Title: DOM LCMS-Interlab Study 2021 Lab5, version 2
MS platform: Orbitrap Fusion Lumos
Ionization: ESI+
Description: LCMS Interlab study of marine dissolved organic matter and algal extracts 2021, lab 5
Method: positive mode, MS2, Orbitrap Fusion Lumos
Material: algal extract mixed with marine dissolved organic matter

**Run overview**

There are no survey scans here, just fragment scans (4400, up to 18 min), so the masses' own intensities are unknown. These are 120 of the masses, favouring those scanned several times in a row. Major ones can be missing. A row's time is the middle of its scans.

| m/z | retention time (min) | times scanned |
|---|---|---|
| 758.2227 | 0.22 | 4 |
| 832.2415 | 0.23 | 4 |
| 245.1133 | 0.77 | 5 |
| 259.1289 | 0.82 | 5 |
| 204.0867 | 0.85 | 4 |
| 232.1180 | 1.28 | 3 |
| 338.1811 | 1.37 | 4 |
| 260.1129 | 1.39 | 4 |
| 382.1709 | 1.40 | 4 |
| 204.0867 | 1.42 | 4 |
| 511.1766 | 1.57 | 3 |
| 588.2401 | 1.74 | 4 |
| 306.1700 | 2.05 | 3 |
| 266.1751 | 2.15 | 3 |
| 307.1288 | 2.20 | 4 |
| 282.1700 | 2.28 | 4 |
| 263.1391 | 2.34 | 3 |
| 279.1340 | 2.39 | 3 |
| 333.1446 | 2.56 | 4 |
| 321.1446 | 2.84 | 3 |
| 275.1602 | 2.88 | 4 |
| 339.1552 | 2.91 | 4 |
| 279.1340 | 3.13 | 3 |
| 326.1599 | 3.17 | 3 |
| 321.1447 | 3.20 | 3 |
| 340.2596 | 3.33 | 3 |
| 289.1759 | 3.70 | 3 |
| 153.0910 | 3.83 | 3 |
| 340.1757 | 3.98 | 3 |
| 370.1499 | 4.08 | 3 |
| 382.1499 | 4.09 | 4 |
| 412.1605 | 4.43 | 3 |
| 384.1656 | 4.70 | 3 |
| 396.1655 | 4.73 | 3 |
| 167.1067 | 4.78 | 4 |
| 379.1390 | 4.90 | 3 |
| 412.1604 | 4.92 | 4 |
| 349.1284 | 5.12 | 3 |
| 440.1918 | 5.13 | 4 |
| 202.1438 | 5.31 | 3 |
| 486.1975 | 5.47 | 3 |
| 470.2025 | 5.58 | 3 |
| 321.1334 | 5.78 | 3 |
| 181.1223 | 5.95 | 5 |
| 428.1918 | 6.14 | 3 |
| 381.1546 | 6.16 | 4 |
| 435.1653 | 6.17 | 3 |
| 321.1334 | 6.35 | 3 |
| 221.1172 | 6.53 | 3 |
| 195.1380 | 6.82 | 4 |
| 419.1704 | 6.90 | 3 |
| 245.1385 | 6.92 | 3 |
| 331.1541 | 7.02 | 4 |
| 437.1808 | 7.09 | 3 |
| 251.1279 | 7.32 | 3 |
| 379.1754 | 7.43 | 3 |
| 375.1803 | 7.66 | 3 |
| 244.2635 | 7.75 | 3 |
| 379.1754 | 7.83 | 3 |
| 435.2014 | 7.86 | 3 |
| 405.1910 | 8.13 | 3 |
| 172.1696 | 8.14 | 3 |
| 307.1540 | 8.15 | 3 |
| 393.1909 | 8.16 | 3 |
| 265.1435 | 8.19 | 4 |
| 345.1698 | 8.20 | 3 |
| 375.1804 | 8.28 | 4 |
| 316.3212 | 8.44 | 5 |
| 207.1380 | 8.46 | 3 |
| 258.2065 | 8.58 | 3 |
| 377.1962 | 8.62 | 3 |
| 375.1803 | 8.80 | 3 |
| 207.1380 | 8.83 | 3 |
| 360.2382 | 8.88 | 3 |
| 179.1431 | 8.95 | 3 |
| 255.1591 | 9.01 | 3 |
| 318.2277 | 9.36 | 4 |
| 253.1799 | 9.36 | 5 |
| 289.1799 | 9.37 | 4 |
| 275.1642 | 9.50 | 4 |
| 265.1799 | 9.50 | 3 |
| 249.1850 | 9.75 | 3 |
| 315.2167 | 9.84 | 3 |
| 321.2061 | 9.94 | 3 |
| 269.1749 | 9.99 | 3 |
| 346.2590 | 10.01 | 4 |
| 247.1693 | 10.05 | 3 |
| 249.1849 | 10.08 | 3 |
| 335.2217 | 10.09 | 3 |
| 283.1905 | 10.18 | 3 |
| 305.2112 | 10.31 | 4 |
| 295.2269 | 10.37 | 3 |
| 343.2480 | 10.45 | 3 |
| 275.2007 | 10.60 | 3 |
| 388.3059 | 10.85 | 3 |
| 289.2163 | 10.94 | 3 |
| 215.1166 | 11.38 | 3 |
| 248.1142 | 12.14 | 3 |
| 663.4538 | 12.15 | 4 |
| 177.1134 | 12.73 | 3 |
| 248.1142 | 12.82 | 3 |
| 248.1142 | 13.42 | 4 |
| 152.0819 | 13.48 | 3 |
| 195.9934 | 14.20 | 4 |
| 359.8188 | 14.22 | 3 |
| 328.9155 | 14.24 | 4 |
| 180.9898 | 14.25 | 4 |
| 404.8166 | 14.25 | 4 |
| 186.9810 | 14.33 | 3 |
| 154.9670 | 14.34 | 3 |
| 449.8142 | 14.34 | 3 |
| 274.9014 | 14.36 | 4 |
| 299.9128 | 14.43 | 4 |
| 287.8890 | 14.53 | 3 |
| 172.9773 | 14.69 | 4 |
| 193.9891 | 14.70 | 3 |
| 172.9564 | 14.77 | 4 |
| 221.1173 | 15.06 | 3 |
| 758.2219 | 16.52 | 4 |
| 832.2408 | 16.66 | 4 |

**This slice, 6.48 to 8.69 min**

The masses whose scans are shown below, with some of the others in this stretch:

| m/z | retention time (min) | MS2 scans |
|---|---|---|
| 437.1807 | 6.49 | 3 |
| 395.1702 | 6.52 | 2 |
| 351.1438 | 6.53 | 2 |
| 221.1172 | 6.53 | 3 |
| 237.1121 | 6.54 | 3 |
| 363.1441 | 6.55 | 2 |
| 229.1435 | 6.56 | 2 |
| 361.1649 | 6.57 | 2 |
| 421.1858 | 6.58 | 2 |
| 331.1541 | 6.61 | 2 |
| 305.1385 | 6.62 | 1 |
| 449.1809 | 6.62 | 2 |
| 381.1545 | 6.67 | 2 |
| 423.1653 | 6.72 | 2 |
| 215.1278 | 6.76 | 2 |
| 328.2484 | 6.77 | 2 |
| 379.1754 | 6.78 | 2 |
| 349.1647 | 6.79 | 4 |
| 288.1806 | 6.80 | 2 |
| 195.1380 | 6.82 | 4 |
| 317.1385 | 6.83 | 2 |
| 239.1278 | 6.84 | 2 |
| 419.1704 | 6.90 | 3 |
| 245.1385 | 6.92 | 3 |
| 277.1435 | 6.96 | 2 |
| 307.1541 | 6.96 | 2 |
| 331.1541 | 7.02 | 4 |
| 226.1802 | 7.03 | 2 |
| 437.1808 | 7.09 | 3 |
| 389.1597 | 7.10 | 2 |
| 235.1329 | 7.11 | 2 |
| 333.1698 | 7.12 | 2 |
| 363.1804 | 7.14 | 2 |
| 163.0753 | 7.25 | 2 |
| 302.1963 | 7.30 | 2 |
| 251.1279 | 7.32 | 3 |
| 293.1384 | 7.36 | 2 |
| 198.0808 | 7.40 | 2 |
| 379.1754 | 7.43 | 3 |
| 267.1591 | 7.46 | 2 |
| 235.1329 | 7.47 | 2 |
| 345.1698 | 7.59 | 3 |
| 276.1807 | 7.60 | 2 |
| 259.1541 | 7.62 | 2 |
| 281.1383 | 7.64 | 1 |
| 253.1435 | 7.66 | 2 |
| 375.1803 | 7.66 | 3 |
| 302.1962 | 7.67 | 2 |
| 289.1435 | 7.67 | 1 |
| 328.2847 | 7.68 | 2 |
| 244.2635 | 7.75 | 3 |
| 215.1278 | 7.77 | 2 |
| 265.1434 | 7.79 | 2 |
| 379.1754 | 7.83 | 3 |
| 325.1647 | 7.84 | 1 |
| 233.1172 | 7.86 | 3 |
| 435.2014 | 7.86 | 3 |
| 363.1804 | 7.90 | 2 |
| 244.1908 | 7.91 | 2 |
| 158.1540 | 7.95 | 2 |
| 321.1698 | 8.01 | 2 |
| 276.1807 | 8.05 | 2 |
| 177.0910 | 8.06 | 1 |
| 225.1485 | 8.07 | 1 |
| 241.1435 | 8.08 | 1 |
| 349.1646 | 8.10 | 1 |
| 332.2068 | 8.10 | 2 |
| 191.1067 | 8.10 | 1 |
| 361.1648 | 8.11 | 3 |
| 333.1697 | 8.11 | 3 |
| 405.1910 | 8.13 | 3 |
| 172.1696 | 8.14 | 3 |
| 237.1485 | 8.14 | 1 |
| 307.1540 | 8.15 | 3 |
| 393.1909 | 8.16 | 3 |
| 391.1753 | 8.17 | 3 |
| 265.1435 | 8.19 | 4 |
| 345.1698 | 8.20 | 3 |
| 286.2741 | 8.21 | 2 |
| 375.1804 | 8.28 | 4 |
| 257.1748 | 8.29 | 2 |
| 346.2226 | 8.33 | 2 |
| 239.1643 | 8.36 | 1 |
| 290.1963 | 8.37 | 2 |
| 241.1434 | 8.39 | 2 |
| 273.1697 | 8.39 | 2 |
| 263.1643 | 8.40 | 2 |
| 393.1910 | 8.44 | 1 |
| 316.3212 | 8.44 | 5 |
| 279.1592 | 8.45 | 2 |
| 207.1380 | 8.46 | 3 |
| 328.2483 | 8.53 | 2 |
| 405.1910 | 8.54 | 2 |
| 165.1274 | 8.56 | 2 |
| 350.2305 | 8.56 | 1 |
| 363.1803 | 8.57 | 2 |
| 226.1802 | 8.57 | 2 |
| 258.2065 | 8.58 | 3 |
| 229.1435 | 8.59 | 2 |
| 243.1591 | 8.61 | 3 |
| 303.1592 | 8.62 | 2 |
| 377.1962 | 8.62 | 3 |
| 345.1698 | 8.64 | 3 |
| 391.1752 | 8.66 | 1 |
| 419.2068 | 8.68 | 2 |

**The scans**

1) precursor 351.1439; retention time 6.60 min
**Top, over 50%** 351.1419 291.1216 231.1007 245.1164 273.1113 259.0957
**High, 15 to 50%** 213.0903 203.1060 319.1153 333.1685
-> Likely formula C18H22O7 ([M+H]+, ion C18H23O7+). Estimated probability 0.89.
Peaks:
351.1419 = C18H23O7+ (precursor)
291.1216 = C16H19O5+ (C2H4O2 lost)
273.1113 = C16H17O4+ (C2H6O3 lost)
259.0957 = C15H15O4+ (C3H8O3 lost)
245.1164 = C15H17O3+
231.1007 = C14H15O3+
213.0903 = C14H13O2+
203.1060 = C13H15O2+

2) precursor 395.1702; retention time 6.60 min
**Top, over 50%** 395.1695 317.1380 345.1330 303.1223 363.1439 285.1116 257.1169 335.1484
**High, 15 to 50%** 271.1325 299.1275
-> Likely formula C20H26O8 ([M+H]+, ion C20H27O8+). Estimated probability 0.97.
Peaks:
395.1695 = C20H27O8+ (precursor)
363.1439 = C19H23O7+ (CH4O lost)
345.1330 = C19H21O6+
335.1484 = C18H23O6+ (C2H4O2 lost)
317.1380 = C18H21O5+ (C2H6O3 lost)
303.1223 = C17H19O5+ (C3H8O3 lost)
299.1275 = C18H19O4+
285.1116 = C17H17O4+
271.1325 = C17H19O3+
257.1169 = C16H17O3+

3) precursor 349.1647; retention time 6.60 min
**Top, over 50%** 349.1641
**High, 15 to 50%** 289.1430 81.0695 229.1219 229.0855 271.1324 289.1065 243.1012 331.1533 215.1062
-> The ion is C19H25O6+. Estimated probability 1.00.
Peaks:
349.1641 = C19H25O6+ (precursor)
331.1533 = C19H23O5+ (H2O lost)
289.1430 = C17H21O4+ (C2H4O2 lost)
289.1065 = C16H17O5+ (C3H8O lost)
271.1324 = C17H19O3+ (C2H6O3 lost)
243.1012 = C15H15O3+
229.1219 = C15H17O2+
229.0855 = C14H13O3+
215.1062 = C14H15O2+
81.0695 = C6H9+

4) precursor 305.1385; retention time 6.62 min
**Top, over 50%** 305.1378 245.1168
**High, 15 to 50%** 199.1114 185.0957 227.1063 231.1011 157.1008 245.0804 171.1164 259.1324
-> The ion is C17H21O5+. Estimated probability 1.00.
Peaks:
305.1378 = C17H21O5+ (precursor)
259.1324 = C16H19O3+ (CH2O2 lost)
245.1168 = C15H17O3+ (C2H4O2 lost)
245.0804 = C14H13O4+ (C3H8O lost)
231.1011 = C14H15O3+ (C3H6O2 lost)
227.1063 = C15H15O2+ (C2H6O3 lost)
199.1114 = C14H15O+
185.0957 = C13H13O+
171.1164 = C13H15+
157.1008 = C12H13+

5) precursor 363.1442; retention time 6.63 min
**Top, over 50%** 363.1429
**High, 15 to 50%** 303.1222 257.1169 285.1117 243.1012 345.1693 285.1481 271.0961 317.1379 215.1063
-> The ion is C19H23O7+. Estimated probability 1.00.
Peaks:
363.1429 = C19H23O7+ (precursor)
317.1379 = C18H21O5+ (CH2O2 lost)
303.1222 = C17H19O5+ (C2H4O2 lost)
285.1481 = C18H21O3+ (CH2O4 lost)
285.1117 = C17H17O4+ (C2H6O3 lost)
271.0961 = C16H15O4+ (C3H8O3 lost)
257.1169 = C16H17O3+
243.1012 = C15H15O3+
215.1063 = C14H15O2+

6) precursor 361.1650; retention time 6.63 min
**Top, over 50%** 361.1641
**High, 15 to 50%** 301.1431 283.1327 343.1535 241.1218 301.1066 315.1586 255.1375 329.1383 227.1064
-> The ion is C20H25O6+. Possibly formed in the source. Estimated probability 1.00.
Peaks:
361.1641 = C20H25O6+ (precursor)
343.1535 = C20H23O5+ (H2O lost)
329.1383 = C19H21O5+ (CH4O lost)
315.1586 = C19H23O4+ (CH2O2 lost)
301.1431 = C18H21O4+ (C2H4O2 lost)
301.1066 = C17H17O5+ (C3H8O lost)
283.1327 = C18H19O3+ (C2H6O3 lost)
255.1375 = C17H19O2+
241.1218 = C16H17O2+
227.1064 = C15H15O2+

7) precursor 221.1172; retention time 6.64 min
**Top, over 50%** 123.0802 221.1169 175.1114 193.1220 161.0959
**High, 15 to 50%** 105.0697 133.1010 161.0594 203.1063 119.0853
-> The ion is C13H17O3+. Estimated probability 1.00.
Peaks:
221.1169 = C13H17O3+ (precursor)
203.1063 = C13H15O2+ (H2O lost)
193.1220 = C12H17O2+ (CO lost)
175.1114 = C12H15O+ (CH2O2 lost)
161.0959 = C11H13O+ (C2H4O2 lost)
161.0594 = C10H9O2+ (C3H8O lost)
133.1010 = C10H13+ (C3H4O3 lost)
123.0802 = C8H11O+ (C5H6O2 lost)
119.0853 = C9H11+
105.0697 = C8H9+

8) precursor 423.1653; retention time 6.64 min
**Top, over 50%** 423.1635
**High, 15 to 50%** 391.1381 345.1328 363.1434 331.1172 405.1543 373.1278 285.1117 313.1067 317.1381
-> Likely formula C21H26O9 ([M+H]+, ion C21H27O9+). Estimated probability 0.83.
Possible structures for C21H26O9 [M+H]+ (probability):
6% COC1C(=O)OC2OC34C(=O)OC5CC(C(C)(C)C)C21C53CC1OC(=O)C(C)C14O
6% C=C(C)C1CC2OC(=O)C34OC5OC(=O)C(OC)C51C23CC1OC(O)C(C)C14OC
88% other
Peaks:
423.1635 = C21H27O9+ (precursor)
405.1543 = C21H25O8+ (H2O lost)
391.1381 = C20H23O8+ (CH4O lost)
373.1278 = C20H21O7+
363.1434 = C19H23O7+ (C2H4O2 lost)
345.1328 = C19H21O6+ (C2H6O3 lost)
331.1172 = C18H19O6+ (C3H8O3 lost)
317.1381 = C18H21O5+
313.1067 = C18H17O5+
285.1117 = C17H17O4+

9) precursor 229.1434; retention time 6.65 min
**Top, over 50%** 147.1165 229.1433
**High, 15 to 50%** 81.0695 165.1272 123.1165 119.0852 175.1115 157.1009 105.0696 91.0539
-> C12H20O4, [M+H]+: FA 12:2;O2 or an isomer (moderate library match). Only the carbons, unsaturation and extra oxygens of the chain are known.
Peaks:
229.1433 = C12H21O4+ (precursor)
175.1115 = C12H15O+ (3 H2O lost)
165.1272 = C11H17O+ (CH2O2 + H2O lost)
157.1009 = C12H13+
147.1165 = C11H15+
123.1165 = C9H15+
119.0852 = C9H11+
105.0696 = C8H9+
91.0539 = C7H7+
81.0695 = C6H9+

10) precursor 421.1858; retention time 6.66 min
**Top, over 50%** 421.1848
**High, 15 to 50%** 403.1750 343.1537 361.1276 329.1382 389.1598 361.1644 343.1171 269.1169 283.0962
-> Likely formula C22H28O8 ([M+H]+, ion C22H29O8+). Estimated probability 0.90.
Peaks:
421.1848 = C22H29O8+ (precursor)
403.1750 = C22H27O7+ (H2O lost)
389.1598 = C21H25O7+ (CH4O lost)
361.1644 = C20H25O6+ (C2H4O2 lost)
361.1276 = C19H21O7+ (C3H8O lost)
343.1537 = C20H23O5+ (C2H6O3 lost)
343.1171 = C19H19O6+
329.1382 = C19H21O5+ (C3H8O3 lost)
269.1169 = C17H17O3+

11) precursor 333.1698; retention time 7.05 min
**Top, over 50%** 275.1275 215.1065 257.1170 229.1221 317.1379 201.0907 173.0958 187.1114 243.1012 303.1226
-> The ion is C19H25O5+. Estimated probability 0.99.
Peaks:
317.1379 = C18H21O5+ (CH4 lost)
303.1226 = C17H19O5+ (C2H6 lost)
275.1275 = C16H19O4+ (C3H6O lost)
257.1170 = C16H17O3+ (C3H8O2 lost)
243.1012 = C15H15O3+ (C4H10O2 lost)
229.1221 = C15H17O2+
215.1065 = C14H15O2+
201.0907 = C13H13O2+
187.1114 = C13H15O+
173.0958 = C12H13O+

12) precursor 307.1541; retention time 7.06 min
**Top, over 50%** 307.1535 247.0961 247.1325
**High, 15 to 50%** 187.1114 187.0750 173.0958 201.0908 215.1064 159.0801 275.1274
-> The ion is C17H23O5+. Estimated probability 1.00.
Peaks:
307.1535 = C17H23O5+ (precursor)
275.1274 = C16H19O4+ (CH4O lost)
247.1325 = C15H19O3+ (C2H4O2 lost)
247.0961 = C14H15O4+ (C3H8O lost)
215.1064 = C14H15O2+ (C3H8O3 lost)
201.0908 = C13H13O2+
187.1114 = C13H15O+
187.0750 = C12H11O2+
173.0958 = C12H13O+
159.0801 = C11H11O+

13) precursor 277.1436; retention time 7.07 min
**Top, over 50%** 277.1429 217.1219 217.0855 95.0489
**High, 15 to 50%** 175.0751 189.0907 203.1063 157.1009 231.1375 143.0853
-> The ion is C16H21O4+. Estimated probability 1.00.
Peaks:
277.1429 = C16H21O4+ (precursor)
231.1375 = C15H19O2+ (CH2O2 lost)
217.1219 = C14H17O2+ (C2H4O2 lost)
217.0855 = C13H13O3+ (C3H8O lost)
203.1063 = C13H15O2+ (C3H6O2 lost)
189.0907 = C12H13O2+ (C4H8O2 lost)
175.0751 = C11H11O2+
157.1009 = C12H13+
143.0853 = C11H11+
95.0489 = C6H7O+

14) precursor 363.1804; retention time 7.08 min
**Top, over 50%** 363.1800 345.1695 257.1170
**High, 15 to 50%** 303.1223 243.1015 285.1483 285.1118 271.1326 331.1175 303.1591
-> Likely formula C20H26O6 ([M+H]+, ion C20H27O6+). Estimated probability 0.84.
Peaks:
363.1800 = C20H27O6+ (precursor)
345.1695 = C20H25O5+ (H2O lost)
303.1591 = C18H23O4+ (C2H4O2 lost)
303.1223 = C17H19O5+ (C3H8O lost)
285.1483 = C18H21O3+ (C2H6O3 lost)
285.1118 = C17H17O4+
271.1326 = C17H19O3+ (C3H8O3 lost)
257.1170 = C16H17O3+
243.1015 = C15H15O3+

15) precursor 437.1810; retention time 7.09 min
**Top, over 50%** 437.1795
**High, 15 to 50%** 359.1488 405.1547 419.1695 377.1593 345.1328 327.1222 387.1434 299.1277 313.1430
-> Likely formula C22H28O9 ([M+H]+, ion C22H29O9+). Estimated probability 0.93.
Peaks:
437.1795 = C22H29O9+ (precursor)
419.1695 = C22H27O8+ (H2O lost)
405.1547 = C21H25O8+ (CH4O lost)
387.1434 = C21H23O7+
377.1593 = C20H25O7+ (C2H4O2 lost)
359.1488 = C20H23O6+ (C2H6O3 lost)
345.1328 = C19H21O6+ (C3H8O3 lost)
327.1222 = C19H19O5+
313.1430 = C19H21O4+
299.1277 = C18H19O4+

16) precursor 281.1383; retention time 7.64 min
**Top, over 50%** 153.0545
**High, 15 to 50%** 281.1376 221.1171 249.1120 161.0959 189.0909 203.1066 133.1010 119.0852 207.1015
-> Likely formula C15H20O5 ([M+H]+, ion C15H21O5+). A better scan would help confirm this. Estimated probability 0.79.
Peaks:
281.1376 = C15H21O5+ (precursor)
249.1120 = C14H17O4+ (CH4O lost)
221.1171 = C13H17O3+ (C2H4O2 lost)
207.1015 = C12H15O3+ (C3H6O2 lost)
203.1066 = C13H15O2+ (C2H6O3 lost)
189.0909 = C12H13O2+ (C3H8O3 lost)
161.0959 = C11H13O+
153.0545 = C8H9O3+
133.1010 = C10H13+
119.0852 = C9H11+

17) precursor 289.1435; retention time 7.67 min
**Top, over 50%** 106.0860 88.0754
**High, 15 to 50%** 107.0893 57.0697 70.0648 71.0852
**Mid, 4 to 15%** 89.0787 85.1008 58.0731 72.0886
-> Low-mass fragments fit 106.0860 C4H12NO2+, 88.0754 C4H10NO+, 85.1008 C6H13+, 71.0852 C5H11+, 70.0648 C4H8N+, 57.0697 C4H9+.

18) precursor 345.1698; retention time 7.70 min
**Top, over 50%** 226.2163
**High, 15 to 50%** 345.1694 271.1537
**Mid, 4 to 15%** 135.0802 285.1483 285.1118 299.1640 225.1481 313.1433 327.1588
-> The ion is C20H25O5+. Much of the strong signal is not assigned to this ion.

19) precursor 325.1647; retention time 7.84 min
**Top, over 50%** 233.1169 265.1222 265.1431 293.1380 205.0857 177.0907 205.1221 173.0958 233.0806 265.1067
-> Tentative composition C17H25O6+. Estimated probability 0.81.
Peaks:
293.1380 = C16H21O5+ (CH4O lost)
265.1431 = C15H21O4+ (C2H4O2 lost)
265.1067 = C14H17O5+ (C3H8O lost)
233.1169 = C14H17O3+ (C3H8O3 lost)
205.1221 = C13H17O2+
205.0857 = C12H13O3+
177.0907 = C11H13O2+
173.0958 = C12H13O+

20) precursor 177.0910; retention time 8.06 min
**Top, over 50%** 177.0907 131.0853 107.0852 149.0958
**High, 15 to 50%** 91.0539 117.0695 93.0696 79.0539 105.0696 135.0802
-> The ion is C11H13O2+. Estimated probability 1.00.
Peaks:
177.0907 = C11H13O2+ (precursor)
149.0958 = C10H13O+ (CO lost)
135.0802 = C9H11O+ (C2H2O lost)
131.0853 = C10H11+ (CH2O2 lost)
117.0695 = C9H9+ (C2H4O2 lost)
107.0852 = C8H11+ (C3H2O2 lost)
105.0696 = C8H9+ (C3H4O2 lost)
93.0696 = C7H9+ (C4H4O2 lost)
91.0539 = C7H7+ (C4H6O2 lost)
79.0539 = C6H7+ (C5H6O2 lost)

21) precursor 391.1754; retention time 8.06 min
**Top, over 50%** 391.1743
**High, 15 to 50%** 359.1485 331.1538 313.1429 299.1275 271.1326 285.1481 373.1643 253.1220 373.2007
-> Likely formula C21H26O7 ([M+H]+, ion C21H27O7+). Estimated probability 0.87.
Peaks:
391.1743 = C21H27O7+ (precursor)
373.1643 = C21H25O6+ (H2O lost)
359.1485 = C20H23O6+ (CH4O lost)
331.1538 = C19H23O5+ (C2H4O2 lost)
313.1429 = C19H21O4+ (C2H6O3 lost)
299.1275 = C18H19O4+ (C3H8O3 lost)
285.1481 = C18H21O3+
271.1326 = C17H19O3+
253.1220 = C17H17O2+

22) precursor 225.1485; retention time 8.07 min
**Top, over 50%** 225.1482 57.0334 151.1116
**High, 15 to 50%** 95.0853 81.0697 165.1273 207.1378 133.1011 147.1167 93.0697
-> Likely formula C13H20O3 ([M+H]+, ion C13H21O3+). Estimated probability 0.78.
Peaks:
225.1482 = C13H21O3+ (precursor)
207.1378 = C13H19O2+ (H2O lost)
165.1273 = C11H17O+ (C2H4O2 lost)
151.1116 = C10H15O+ (C3H6O2 lost)
147.1167 = C11H15+ (C2H6O3 lost)
133.1011 = C10H13+ (C3H8O3 lost)
95.0853 = C7H11+
93.0697 = C7H9+
81.0697 = C6H9+
57.0334 = C3H5O+

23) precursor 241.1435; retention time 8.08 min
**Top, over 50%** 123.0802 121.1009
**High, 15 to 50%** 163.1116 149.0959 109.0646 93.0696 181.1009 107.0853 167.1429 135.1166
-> The ion is C13H21O4+. Estimated probability 0.95.
Peaks:
167.1429 = C11H19O+ (C2H2O3 lost)
163.1116 = C11H15O+ (C2H6O3 lost)
149.0959 = C10H13O+ (C3H8O3 lost)
135.1166 = C10H15+
123.0802 = C8H11O+
121.1009 = C9H13+
109.0646 = C7H9O+
107.0853 = C8H11+
93.0696 = C7H9+

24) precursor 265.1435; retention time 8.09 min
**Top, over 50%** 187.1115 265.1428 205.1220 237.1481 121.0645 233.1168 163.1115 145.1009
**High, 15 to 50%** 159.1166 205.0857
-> The ion is C15H21O4+. Estimated probability 1.00.
Peaks:
265.1428 = C15H21O4+ (precursor)
237.1481 = C14H21O3+ (CO lost)
233.1168 = C14H17O3+ (CH4O lost)
205.1220 = C13H17O2+ (C2H4O2 lost)
205.0857 = C12H13O3+ (C3H8O lost)
187.1115 = C13H15O+ (C2H6O3 lost)
163.1115 = C11H15O+
159.1166 = C12H15+
145.1009 = C11H13+
121.0645 = C8H9O+

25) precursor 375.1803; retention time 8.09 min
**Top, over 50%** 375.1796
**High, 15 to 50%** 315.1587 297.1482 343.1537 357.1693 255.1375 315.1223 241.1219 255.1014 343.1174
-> The ion is C21H27O6+. Estimated probability 1.00.
Peaks:
375.1796 = C21H27O6+ (precursor)
357.1693 = C21H25O5+ (H2O lost)
343.1537 = C20H23O5+ (CH4O lost)
315.1587 = C19H23O4+ (C2H4O2 lost)
315.1223 = C18H19O5+ (C3H8O lost)
297.1482 = C19H21O3+ (C2H6O3 lost)
255.1375 = C17H19O2+
255.1014 = C16H15O3+
241.1219 = C16H17O2+

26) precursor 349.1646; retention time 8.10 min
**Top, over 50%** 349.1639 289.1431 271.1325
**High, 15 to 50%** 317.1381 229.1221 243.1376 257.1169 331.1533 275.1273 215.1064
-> The ion is C19H25O6+. Estimated probability 1.00.
Peaks:
349.1639 = C19H25O6+ (precursor)
331.1533 = C19H23O5+ (H2O lost)
317.1381 = C18H21O5+ (CH4O lost)
289.1431 = C17H21O4+ (C2H4O2 lost)
275.1273 = C16H19O4+ (C3H6O2 lost)
271.1325 = C17H19O3+ (C2H6O3 lost)
257.1169 = C16H17O3+ (C3H8O3 lost)
243.1376 = C16H19O2+
229.1221 = C15H17O2+
215.1064 = C14H15O2+

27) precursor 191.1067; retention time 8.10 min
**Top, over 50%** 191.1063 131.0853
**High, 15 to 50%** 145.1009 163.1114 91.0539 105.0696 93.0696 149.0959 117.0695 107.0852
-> The ion is C12H15O2+. Estimated probability 1.00.
Peaks:
191.1063 = C12H15O2+ (precursor)
163.1114 = C11H15O+ (CO lost)
149.0959 = C10H13O+ (C2H2O lost)
145.1009 = C11H13+ (CH2O2 lost)
131.0853 = C10H11+ (C2H4O2 lost)
117.0695 = C9H9+ (C3H6O2 lost)
107.0852 = C8H11+ (C4H4O2 lost)
105.0696 = C8H9+ (C4H6O2 lost)
93.0696 = C7H9+ (C5H6O2 lost)
91.0539 = C7H7+

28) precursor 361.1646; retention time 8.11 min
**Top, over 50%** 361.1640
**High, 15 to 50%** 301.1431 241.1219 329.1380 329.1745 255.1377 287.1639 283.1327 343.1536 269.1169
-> The ion is C20H25O6+. Estimated probability 1.00.
Peaks:
361.1640 = C20H25O6+ (precursor)
343.1536 = C20H23O5+ (H2O lost)
329.1380 = C19H21O5+ (CH4O lost)
301.1431 = C18H21O4+ (C2H4O2 lost)
287.1639 = C18H23O3+ (C2H2O3 lost)
283.1327 = C18H19O3+ (C2H6O3 lost)
269.1169 = C17H17O3+ (C3H8O3 lost)
255.1377 = C17H19O2+
241.1219 = C16H17O2+

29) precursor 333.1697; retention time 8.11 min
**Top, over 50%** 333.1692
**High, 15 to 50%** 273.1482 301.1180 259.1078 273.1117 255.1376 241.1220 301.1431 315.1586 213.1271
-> The ion is C19H25O5+. Estimated probability 1.00.
Peaks:
333.1692 = C19H25O5+ (precursor)
315.1586 = C19H23O4+ (H2O lost)
301.1431 = C18H21O4+ (CH4O lost)
273.1482 = C17H21O3+ (C2H4O2 lost)
273.1117 = C16H17O4+ (C3H8O lost)
255.1376 = C17H19O2+ (C2H6O3 lost)
241.1220 = C16H17O2+ (C3H8O3 lost)
213.1271 = C15H17O+

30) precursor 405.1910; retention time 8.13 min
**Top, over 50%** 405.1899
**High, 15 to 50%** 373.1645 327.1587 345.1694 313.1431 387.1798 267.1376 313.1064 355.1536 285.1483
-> Likely formula C22H28O7 ([M+H]+, ion C22H29O7+). Estimated probability 0.88.
Peaks:
405.1899 = C22H29O7+ (precursor)
387.1798 = C22H27O6+ (H2O lost)
373.1645 = C21H25O6+ (CH4O lost)
355.1536 = C21H23O5+
345.1694 = C20H25O5+ (C2H4O2 lost)
327.1587 = C20H23O4+ (C2H6O3 lost)
313.1431 = C19H21O4+ (C3H8O3 lost)
285.1483 = C18H21O3+
267.1376 = C18H19O2+

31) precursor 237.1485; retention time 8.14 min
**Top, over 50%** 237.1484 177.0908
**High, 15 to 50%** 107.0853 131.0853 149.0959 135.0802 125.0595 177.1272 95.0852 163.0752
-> The ion is C14H21O3+. Estimated probability 1.00.
Peaks:
237.1484 = C14H21O3+ (precursor)
177.1272 = C12H17O+ (C2H4O2 lost)
177.0908 = C11H13O2+ (C3H8O lost)
163.0752 = C10H11O2+ (C4H10O lost)
149.0959 = C10H13O+ (C4H8O2 lost)
135.0802 = C9H11O+
131.0853 = C10H11+
125.0595 = C7H9O2+
107.0853 = C8H11+
95.0852 = C7H11+

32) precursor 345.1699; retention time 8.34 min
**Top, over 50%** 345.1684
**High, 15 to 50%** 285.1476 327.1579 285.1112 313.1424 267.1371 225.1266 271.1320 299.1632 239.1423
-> The ion is C20H25O5+. Estimated probability 1.00.
Peaks:
345.1684 = C20H25O5+ (precursor)
327.1579 = C20H23O4+ (H2O lost)
313.1424 = C19H21O4+ (CH4O lost)
299.1632 = C19H23O3+ (CH2O2 lost)
285.1476 = C18H21O3+ (C2H4O2 lost)
285.1112 = C17H17O4+ (C3H8O lost)
271.1320 = C17H19O3+ (C3H6O2 lost)
267.1371 = C18H19O2+ (C2H6O3 lost)
239.1423 = C17H19O+
225.1266 = C16H17O+

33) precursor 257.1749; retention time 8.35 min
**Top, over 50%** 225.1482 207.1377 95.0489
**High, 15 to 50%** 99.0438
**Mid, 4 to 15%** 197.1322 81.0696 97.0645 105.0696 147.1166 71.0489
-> The ion is C14H25O4+. Estimated probability 1.00.
Peaks:
225.1482 = C13H21O3+ (CH4O lost)
207.1377 = C13H19O2+
147.1166 = C11H15+
105.0696 = C8H9+
99.0438 = C5H7O2+
97.0645 = C6H9O+
95.0489 = C6H7O+
81.0696 = C6H9+
71.0489 = C4H7O+

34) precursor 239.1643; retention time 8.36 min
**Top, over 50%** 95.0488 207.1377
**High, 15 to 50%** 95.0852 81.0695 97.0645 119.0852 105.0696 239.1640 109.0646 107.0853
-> The ion is C14H23O3+. Estimated probability 1.00.
Peaks:
239.1640 = C14H23O3+ (precursor)
207.1377 = C13H19O2+ (CH4O lost)
119.0852 = C9H11+
109.0646 = C7H9O+
107.0853 = C8H11+
105.0696 = C8H9+
97.0645 = C6H9O+
95.0852 = C7H11+
95.0488 = C6H7O+
81.0695 = C6H9+

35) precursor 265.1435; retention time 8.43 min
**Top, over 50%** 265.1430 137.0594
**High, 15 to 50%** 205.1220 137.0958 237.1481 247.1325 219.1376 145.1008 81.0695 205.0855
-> The ion is C15H21O4+. Estimated probability 1.00.
Peaks:
265.1430 = C15H21O4+ (precursor)
247.1325 = C15H19O3+ (H2O lost)
237.1481 = C14H21O3+ (CO lost)
219.1376 = C14H19O2+ (CH2O2 lost)
205.1220 = C13H17O2+ (C2H4O2 lost)
205.0855 = C12H13O3+ (C3H8O lost)
145.1008 = C11H13+
137.0958 = C9H13O+
137.0594 = C8H9O2+
81.0695 = C6H9+

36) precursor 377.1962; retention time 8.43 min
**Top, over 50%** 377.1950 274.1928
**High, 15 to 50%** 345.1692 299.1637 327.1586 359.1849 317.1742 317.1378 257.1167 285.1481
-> The ion is C21H29O6+. Estimated probability 1.00.
Peaks:
377.1950 = C21H29O6+ (precursor)
359.1849 = C21H27O5+ (H2O lost)
345.1692 = C20H25O5+ (CH4O lost)
327.1586 = C20H23O4+
317.1742 = C19H25O4+ (C2H4O2 lost)
317.1378 = C18H21O5+ (C3H8O lost)
299.1637 = C19H23O3+ (C2H6O3 lost)
285.1481 = C18H21O3+ (C3H8O3 lost)
274.1928 = C18H26O2+•
257.1167 = C16H17O3+

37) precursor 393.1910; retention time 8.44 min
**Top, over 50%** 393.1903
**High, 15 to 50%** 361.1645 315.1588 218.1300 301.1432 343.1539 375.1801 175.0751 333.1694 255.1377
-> Likely formula C21H28O7 ([M+H]+, ion C21H29O7+). Estimated probability 0.85.
Peaks:
393.1903 = C21H29O7+ (precursor)
375.1801 = C21H27O6+ (H2O lost)
361.1645 = C20H25O6+ (CH4O lost)
343.1539 = C20H23O5+
333.1694 = C19H25O5+ (C2H4O2 lost)
315.1588 = C19H23O4+ (C2H6O3 lost)
301.1432 = C18H21O4+ (C3H8O3 lost)
255.1377 = C17H19O2+
218.1300 = C14H18O2+•
175.0751 = C11H11O2+

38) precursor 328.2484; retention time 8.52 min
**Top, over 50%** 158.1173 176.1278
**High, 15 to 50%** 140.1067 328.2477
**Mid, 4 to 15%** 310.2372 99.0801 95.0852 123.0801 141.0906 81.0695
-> C18H33NO4, [M+H]+: CC(C)CC1NC(=O)CCCCCCCC(C)OC(=O)CC1O or an isomer (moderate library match).
Peaks:
328.2477 = C18H34NO4+ (precursor)
310.2372 = C18H32NO3+ (H2O lost)
176.1278 = C8H18NO3+
158.1173 = C8H16NO2+
140.1067 = C8H14NO+
123.0801 = C8H11O+

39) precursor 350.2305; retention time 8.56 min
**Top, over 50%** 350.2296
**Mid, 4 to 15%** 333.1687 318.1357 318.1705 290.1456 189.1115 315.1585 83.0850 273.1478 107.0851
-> Elutes with scan 38, and together they fit one molecule, C18H33NO4, as [M+H]+ there and [M+Na]+ here. So this ion is probably C18H33NNaO4+.

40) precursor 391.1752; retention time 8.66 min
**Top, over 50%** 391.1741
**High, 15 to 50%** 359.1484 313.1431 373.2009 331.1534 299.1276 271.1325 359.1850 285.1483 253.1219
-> Likely formula C21H26O7 ([M+H]+, ion C21H27O7+). Estimated probability 0.84.
Peaks:
391.1741 = C21H27O7+ (precursor)
359.1484 = C20H23O6+ (CH4O lost)
331.1534 = C19H23O5+ (C2H4O2 lost)
313.1431 = C19H21O4+ (C2H6O3 lost)
299.1276 = C18H19O4+ (C3H8O3 lost)
285.1483 = C18H21O3+
271.1325 = C17H19O3+
253.1219 = C17H17O2+

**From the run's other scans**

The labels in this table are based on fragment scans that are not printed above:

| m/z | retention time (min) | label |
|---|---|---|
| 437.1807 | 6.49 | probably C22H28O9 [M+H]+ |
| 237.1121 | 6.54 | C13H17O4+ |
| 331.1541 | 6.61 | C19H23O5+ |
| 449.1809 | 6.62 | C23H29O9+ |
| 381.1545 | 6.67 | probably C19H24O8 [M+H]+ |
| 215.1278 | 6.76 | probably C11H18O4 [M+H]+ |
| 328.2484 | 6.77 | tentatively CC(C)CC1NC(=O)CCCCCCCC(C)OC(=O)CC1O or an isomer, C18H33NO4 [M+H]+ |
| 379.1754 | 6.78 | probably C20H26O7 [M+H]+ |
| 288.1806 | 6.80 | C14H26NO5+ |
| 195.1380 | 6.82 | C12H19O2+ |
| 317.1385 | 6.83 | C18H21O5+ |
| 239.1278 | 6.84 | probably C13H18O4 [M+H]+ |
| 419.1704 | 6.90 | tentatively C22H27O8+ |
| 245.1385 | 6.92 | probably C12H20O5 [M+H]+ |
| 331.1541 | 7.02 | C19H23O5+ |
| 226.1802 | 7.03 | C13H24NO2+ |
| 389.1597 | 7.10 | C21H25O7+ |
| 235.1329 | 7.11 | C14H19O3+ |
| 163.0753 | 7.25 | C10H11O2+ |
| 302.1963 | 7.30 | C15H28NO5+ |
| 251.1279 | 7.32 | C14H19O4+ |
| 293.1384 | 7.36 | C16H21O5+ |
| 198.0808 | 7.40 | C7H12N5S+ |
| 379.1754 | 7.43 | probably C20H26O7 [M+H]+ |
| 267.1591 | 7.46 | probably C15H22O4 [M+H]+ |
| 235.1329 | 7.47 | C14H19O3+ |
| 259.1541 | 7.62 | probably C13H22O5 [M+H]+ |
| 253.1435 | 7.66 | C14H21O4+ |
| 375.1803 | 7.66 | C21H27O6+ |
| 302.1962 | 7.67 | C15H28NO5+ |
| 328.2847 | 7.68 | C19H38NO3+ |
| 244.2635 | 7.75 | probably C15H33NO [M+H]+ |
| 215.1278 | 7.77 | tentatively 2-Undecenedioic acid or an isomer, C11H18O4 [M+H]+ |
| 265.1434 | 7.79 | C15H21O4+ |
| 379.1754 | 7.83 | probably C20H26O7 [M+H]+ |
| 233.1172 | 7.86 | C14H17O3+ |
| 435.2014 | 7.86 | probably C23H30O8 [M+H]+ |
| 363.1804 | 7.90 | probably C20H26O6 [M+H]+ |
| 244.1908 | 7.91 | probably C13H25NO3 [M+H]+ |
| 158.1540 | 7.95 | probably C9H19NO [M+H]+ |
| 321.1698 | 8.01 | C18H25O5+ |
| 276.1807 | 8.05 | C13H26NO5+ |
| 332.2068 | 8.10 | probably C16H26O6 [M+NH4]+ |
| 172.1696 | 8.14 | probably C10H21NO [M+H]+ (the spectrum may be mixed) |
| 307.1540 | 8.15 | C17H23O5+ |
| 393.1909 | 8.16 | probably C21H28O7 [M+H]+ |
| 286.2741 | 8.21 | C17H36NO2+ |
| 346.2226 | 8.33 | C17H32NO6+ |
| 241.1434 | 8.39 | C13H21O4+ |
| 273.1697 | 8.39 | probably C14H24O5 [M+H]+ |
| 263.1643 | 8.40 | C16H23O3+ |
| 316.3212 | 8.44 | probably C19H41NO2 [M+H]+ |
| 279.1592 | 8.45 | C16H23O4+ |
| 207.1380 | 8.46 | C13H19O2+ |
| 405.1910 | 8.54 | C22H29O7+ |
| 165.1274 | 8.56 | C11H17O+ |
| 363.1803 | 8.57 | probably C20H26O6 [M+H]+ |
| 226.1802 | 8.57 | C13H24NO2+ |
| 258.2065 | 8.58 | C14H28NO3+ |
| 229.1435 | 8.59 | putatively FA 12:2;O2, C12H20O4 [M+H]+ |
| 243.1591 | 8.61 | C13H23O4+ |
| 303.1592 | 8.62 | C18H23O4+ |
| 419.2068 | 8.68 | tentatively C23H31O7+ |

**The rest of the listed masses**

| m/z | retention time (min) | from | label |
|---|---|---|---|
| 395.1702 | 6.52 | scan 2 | probably C20H26O8 [M+H]+ |
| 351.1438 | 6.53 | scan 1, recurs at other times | probably C18H22O7 [M+H]+ (perhaps background, or a peak's tail) |
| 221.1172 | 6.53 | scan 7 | C13H17O3+ |
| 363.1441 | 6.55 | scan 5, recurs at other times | C19H23O7+ (perhaps background, or a peak's tail) |
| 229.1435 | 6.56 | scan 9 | tentatively FA 12:2;O2 or an isomer, C12H20O4 [M+H]+ |
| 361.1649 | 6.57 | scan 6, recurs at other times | C20H25O6+ (perhaps background, or a peak's tail) |
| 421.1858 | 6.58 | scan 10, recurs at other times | probably C22H28O8 [M+H]+ (perhaps background, or a peak's tail) |
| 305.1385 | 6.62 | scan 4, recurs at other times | C17H21O5+ (perhaps background, or a peak's tail) |
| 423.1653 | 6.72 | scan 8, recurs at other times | probably C21H26O9 [M+H]+ (perhaps background, or a peak's tail) |
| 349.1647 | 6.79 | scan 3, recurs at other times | C19H25O6+ (perhaps background, or a peak's tail) |
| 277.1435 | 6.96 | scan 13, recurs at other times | C16H21O4+ (perhaps background, or a peak's tail) |
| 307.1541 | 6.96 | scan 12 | C17H23O5+ |
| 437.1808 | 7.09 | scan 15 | probably C22H28O9 [M+H]+ |
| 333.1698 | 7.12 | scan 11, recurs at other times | C19H25O5+ (perhaps background, or a peak's tail) |
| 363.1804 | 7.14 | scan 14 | probably C20H26O6 [M+H]+ |
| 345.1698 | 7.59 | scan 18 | probably C20H25O5+ (the spectrum may be mixed) |
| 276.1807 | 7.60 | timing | probably [M+NH4]+ of the molecule that gives 259.1541 (C13H22O5) |
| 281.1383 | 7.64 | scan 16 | probably C15H20O5 [M+H]+ |
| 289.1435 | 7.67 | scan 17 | unlabelled |
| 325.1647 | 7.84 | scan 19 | tentatively C17H25O6+ |
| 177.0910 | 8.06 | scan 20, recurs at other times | C11H13O2+ (perhaps background, or a peak's tail) |
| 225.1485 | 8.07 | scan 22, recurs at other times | probably C13H20O3 [M+H]+ (perhaps background, or a peak's tail) |
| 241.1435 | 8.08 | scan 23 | C13H21O4+ |
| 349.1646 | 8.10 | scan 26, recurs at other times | C19H25O6+ (perhaps background, or a peak's tail) |
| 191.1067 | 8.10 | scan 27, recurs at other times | C12H15O2+ (perhaps background, or a peak's tail) |
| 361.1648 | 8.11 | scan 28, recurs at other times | C20H25O6+ (perhaps background, or a peak's tail) |
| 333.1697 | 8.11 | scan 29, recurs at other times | C19H25O5+ (perhaps background, or a peak's tail) |
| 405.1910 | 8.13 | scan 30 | probably C22H28O7 [M+H]+ |
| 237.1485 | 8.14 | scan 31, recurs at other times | C14H21O3+ (perhaps background, or a peak's tail) |
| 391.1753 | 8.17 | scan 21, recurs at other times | probably C21H26O7 [M+H]+ (perhaps background, or a peak's tail) |
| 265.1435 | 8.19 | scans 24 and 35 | C15H21O4+ |
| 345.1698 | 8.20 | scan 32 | C20H25O5+ |
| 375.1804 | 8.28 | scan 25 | C21H27O6+ |
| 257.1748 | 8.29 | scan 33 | C14H25O4+ |
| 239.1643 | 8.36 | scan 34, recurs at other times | C14H23O3+ (perhaps background, or a peak's tail) |
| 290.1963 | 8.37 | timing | probably [M+NH4]+ of the molecule that gives 273.1697 (C14H24O5) |
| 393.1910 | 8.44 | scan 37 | probably C21H28O7 [M+H]+ |
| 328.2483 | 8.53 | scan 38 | tentatively CC(C)CC1NC(=O)CCCCCCCC(C)OC(=O)CC1O or an isomer, C18H33NO4 [M+H]+ |
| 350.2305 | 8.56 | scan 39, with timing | probably [M+Na]+ of the molecule that gives 328.2483 (tentatively CC(C)CC1NC(=O)CCCCCCCC(C)OC(=O)CC1O or an isomer) |
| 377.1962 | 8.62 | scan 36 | C21H29O6+ |
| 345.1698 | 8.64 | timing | probably [M+H-H2O]+ of the molecule that gives 363.1803 (C20H26O6) |
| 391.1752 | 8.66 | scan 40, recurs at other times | probably C21H26O7 [M+H]+ (perhaps background, or a peak's tail) |

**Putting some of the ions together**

- At 7.62 min, 2 masses probably come from one molecule, C13H22O5: 259.1541 [M+H]+ and 276.1807 [M+NH4]+.
- At 8.39 min, 2 masses probably come from one molecule, C14H24O5: 273.1697 [M+H]+ and 290.1963 [M+NH4]+.
- At 8.53 min, 2 masses probably come from one molecule, tentatively CC(C)CC1NC(=O)CCCCCCCC(C)OC(=O)CC1O or an isomer (C18H33NO4): 328.2483 [M+H]+ and 350.2305 [M+Na]+.
- At 8.57 min, 2 masses probably come from one molecule, C20H26O6: 363.1803 [M+H]+ and 345.1698 [M+H-H2O]+.